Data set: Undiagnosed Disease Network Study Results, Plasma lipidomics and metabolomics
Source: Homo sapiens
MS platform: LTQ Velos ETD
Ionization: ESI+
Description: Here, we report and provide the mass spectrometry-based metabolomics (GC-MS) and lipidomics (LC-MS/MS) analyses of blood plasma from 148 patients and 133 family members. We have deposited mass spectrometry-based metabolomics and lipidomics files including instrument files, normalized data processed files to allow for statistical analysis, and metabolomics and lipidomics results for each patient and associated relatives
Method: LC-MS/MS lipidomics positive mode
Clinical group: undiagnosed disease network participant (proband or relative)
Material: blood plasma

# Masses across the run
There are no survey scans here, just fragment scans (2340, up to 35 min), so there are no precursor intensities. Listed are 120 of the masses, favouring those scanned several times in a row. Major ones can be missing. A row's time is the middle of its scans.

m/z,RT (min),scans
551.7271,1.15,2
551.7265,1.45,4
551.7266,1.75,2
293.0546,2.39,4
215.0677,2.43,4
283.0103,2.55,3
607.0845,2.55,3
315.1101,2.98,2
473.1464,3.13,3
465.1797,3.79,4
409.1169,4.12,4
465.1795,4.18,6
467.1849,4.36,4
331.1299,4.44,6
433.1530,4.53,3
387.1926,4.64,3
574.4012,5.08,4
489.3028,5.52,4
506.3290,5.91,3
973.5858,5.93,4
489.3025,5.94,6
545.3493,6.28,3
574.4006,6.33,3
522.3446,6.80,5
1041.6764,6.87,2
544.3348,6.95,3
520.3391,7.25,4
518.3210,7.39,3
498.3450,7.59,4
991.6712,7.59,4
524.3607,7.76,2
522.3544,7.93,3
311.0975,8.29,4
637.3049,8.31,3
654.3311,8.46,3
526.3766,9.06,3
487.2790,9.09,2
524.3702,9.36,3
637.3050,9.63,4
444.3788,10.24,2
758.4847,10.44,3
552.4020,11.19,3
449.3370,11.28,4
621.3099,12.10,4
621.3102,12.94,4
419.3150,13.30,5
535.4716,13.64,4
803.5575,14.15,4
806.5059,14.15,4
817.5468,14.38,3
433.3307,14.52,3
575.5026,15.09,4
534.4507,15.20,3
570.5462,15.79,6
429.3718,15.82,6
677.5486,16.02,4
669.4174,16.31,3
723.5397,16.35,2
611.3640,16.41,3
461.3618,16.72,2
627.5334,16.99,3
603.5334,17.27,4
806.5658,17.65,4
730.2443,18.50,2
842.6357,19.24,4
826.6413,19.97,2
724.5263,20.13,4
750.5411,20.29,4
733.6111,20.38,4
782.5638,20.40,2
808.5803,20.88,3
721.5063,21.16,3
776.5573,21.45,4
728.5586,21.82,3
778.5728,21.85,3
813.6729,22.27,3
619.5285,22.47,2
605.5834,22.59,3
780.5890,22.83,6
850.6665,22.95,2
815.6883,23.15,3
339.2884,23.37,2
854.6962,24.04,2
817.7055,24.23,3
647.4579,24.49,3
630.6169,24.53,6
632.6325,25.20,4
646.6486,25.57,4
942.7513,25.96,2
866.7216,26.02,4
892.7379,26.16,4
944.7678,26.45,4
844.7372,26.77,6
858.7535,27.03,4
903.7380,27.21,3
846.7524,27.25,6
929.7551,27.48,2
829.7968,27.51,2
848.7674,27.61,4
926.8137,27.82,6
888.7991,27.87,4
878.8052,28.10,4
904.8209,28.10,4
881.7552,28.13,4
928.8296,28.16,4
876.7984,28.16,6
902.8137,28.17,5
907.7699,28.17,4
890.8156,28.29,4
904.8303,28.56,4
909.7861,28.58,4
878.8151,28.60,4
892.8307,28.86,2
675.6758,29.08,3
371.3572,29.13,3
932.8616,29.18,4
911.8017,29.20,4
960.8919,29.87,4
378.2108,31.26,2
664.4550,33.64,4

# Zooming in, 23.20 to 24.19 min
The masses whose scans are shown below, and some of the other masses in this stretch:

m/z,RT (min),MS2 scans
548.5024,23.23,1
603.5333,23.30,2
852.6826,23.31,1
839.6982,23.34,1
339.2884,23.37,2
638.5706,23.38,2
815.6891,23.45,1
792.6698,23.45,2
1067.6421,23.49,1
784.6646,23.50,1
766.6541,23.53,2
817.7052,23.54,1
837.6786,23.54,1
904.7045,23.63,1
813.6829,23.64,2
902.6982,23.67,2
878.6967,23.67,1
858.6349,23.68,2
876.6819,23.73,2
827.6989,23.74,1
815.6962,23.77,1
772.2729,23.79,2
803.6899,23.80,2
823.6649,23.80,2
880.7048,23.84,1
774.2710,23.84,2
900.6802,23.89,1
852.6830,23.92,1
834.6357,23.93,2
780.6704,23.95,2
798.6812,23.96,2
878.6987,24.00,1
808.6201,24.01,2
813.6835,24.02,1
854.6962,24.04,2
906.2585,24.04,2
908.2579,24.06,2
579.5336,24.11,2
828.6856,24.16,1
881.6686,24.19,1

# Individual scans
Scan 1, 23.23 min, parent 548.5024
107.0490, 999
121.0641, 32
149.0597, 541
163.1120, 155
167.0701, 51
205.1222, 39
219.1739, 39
Likely Irganox 1076, CCCCCCCCCCCCCCCCCCOC(=O)CCc1cc(C(C)(C)C)c(O)c(C(C)(C)C)c1 or a close isomer (C35H62O3, [M+NH4]+). Estimated probability 0.81.
Peaks: 167.0701 C9H11O3+; 163.1120 C11H15O+; 149.0597 C9H9O2+; 107.0490 C7H7O+

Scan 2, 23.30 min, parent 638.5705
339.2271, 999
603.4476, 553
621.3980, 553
Composition C39H76NO5+; not identified further. A better scan would help confirm this. Much of the strong signal is not assigned to this ion.

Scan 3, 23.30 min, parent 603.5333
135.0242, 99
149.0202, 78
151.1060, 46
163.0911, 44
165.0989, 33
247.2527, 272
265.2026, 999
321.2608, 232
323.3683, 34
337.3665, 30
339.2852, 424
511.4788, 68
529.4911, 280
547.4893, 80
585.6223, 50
Tentative composition C39H71O4+. Much of the strong signal is not assigned to this ion.

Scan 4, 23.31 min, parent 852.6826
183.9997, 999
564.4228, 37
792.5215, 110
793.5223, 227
Tentatively the lipid PC O-42:4 (C50H94NO7P, [M+H]+). Estimated probability 0.56.
Peaks: 183.9997 C3H7NO6P+

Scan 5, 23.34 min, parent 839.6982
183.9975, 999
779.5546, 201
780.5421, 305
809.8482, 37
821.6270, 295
Tentative composition C49H96N2O6P+. A better scan would help confirm this. Much of the strong signal is not assigned to this ion.

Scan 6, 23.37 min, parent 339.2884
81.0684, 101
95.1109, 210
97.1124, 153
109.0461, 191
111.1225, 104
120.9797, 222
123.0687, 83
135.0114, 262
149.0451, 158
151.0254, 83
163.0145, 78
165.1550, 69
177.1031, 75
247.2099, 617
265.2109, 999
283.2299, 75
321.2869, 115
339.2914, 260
Composition C21H39O3+; not identified further. A better scan would help confirm this. Much of the strong signal is not assigned to this ion.

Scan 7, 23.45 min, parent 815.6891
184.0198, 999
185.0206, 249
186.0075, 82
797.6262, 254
Tentative composition C47H94N2O6P+. What was isolated is the M+2 isotope of that ion.

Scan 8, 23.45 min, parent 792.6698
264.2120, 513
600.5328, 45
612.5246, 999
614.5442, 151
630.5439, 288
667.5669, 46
Composition C48H90NO7+; not identified further. A better scan would help confirm this.

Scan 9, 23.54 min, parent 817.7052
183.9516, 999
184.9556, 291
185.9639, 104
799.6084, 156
Tentative composition C47H96N2O6P+. What was isolated is the M+2 isotope of that ion.

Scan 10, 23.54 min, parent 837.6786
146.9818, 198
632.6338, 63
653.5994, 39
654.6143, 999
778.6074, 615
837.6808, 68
Likely the lipid SM 42:1;O2 (C47H95N2O6P, [M+Na]+). Estimated probability 0.87.
Peaks: 837.6808 precursor; 778.6074 C44H86NNaO6P+ loss of C3H9N; 654.6143 C42H81NNaO2+; 146.9818 C2H5NaO4P+

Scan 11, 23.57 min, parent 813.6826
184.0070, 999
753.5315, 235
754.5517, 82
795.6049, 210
Likely the lipid SM 42:2;O2 (C47H93N2O6P, [M+H]+). A better scan would help confirm this. Estimated probability 0.82.

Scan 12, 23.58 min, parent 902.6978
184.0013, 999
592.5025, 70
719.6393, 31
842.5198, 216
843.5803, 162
Likely the lipid PC O-46:7 (C54H96NO7P, [M+H]+). A better scan would help confirm this. Estimated probability 0.75.
Peaks: 184.0013 C3H7NO6P+

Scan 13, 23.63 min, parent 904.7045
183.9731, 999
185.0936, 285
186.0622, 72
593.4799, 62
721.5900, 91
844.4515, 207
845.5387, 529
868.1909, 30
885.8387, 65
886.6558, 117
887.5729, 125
Tentative composition C54H97NO7P+. What was isolated is the M+2 isotope of that ion.

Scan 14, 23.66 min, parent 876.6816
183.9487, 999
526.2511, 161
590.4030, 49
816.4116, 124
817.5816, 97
Tentative composition C52H95NO7P+. A better scan would help confirm this. Much of the strong signal is not assigned to this ion.

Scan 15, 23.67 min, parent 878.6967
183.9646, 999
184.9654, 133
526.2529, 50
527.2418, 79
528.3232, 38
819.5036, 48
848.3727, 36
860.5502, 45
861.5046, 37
Likely the lipid PC O-44:5 (C52H96NO7P, [M+H]+). A better scan would help confirm this. Estimated probability 0.75.
Peaks: 183.9646 C2H3NO7P+

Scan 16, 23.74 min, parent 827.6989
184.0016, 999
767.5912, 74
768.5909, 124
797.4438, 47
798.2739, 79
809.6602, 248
Tentative composition C48H96N2O6P+. A better scan would help confirm this.

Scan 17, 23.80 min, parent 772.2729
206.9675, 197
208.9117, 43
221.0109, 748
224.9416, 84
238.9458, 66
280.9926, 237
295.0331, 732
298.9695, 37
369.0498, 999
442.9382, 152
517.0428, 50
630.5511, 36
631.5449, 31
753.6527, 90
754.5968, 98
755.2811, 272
Likely siloxane background ion. A better scan would help confirm this. Estimated probability 0.93.

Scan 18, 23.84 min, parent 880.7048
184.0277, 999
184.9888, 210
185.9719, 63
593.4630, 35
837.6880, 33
Tentative composition C52H97NO7P+. What was isolated is the M+2 isotope of that ion. Estimated probability 0.53.

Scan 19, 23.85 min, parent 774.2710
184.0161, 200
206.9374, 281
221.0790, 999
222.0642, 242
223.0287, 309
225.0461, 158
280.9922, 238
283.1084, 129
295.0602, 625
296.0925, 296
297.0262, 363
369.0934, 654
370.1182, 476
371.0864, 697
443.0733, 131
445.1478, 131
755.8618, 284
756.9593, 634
Likely siloxane background ion. A better scan would help confirm this. Estimated probability 0.93.

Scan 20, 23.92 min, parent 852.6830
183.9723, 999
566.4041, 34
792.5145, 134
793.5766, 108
Tentative composition C50H95NO7P+. A better scan would help confirm this. Much of the strong signal is not assigned to this ion.

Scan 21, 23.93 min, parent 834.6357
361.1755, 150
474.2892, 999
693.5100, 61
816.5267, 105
Likely the lipid PE 44:4 (C49H90NO8P, [M+H-H2O]+). Estimated probability 0.78.
Peaks: 474.2892 C28H43O4P+•

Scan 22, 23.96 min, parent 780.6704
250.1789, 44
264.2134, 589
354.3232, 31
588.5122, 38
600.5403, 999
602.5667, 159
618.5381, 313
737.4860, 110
Composition C47H90NO7+; not identified further. A better scan would help confirm this. Much of the strong signal is not assigned to this ion.

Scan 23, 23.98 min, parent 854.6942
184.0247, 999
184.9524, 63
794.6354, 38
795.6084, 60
Tentative composition C50H97NO7P+. A better scan would help confirm this.

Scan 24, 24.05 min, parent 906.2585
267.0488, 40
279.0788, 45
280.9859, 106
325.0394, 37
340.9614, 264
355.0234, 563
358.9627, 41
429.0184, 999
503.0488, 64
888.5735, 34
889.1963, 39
Likely siloxane background ion. A better scan would help confirm this. Estimated probability 0.93.

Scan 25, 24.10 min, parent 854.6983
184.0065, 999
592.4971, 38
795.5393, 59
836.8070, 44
Tentative composition C50H97NO7P+. A better scan would help confirm this. Estimated probability 0.71.

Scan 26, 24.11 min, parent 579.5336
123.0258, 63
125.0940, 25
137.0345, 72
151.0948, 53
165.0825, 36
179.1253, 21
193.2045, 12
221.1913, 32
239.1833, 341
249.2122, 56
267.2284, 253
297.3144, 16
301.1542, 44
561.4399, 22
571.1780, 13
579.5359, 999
Composition C37H71O4+; not identified further. A better scan would help confirm this.

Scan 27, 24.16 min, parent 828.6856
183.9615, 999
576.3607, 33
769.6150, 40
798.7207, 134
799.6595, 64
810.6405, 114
Tentative composition C48H95NO7P+. A better scan would help confirm this. Much of the strong signal is not assigned to this ion.

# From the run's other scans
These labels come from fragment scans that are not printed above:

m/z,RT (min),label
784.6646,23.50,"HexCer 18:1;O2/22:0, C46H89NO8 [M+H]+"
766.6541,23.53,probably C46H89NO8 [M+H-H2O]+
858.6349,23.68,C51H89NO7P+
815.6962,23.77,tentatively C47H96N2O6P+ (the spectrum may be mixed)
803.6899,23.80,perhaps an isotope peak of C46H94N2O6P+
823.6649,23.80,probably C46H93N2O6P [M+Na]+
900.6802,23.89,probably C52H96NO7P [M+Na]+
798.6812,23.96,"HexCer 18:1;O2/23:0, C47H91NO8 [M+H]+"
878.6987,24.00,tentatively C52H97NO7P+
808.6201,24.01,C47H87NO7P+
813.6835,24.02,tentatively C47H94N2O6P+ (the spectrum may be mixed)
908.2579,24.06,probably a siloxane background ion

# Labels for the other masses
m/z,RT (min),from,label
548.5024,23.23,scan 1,"likely Irganox 1076 or an isomer, C35H62O3 [M+NH4]+, usually a lab contaminant"
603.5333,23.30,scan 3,tentatively C39H71O4+ (the spectrum may be mixed)
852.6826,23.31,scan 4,"tentatively PC O-42:4, C50H94NO7P [M+H]+"
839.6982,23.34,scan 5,tentatively C49H96N2O6P+ (the spectrum may be mixed)
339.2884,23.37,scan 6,probably C21H39O3+ (the spectrum may be mixed)
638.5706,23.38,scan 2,probably C39H76NO5+ (the spectrum may be mixed)
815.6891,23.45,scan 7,perhaps an isotope peak of C47H94N2O6P+
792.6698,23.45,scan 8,probably C48H90NO7+
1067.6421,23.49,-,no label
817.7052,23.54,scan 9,perhaps an isotope peak of C47H96N2O6P+
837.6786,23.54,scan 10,"likely SM 42:1;O2, C47H95N2O6P [M+Na]+"
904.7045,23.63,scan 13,perhaps an isotope peak of C54H97NO7P+
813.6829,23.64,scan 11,"likely SM 42:2;O2, C47H93N2O6P [M+H]+"
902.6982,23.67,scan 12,"likely PC O-46:7, C54H96NO7P [M+H]+"
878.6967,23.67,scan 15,"likely PC O-44:5, C52H96NO7P [M+H]+"
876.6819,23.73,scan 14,tentatively C52H95NO7P+ (the spectrum may be mixed)
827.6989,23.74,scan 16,tentatively C48H96N2O6P+
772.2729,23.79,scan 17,probably a siloxane background ion
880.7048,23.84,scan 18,perhaps an isotope peak of C52H97NO7P+
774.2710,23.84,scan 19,probably a siloxane background ion
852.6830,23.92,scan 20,tentatively C50H95NO7P+ (the spectrum may be mixed)
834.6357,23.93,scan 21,"likely PE 44:4, C49H90NO8P [M+H-H2O]+"
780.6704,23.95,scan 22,probably C47H90NO7+ (the spectrum may be mixed)
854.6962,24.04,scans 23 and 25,tentatively C50H97NO7P+
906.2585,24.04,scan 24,probably a siloxane background ion
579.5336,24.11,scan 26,probably C37H71O4+
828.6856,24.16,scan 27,tentatively C48H95NO7P+ (the spectrum may be mixed)
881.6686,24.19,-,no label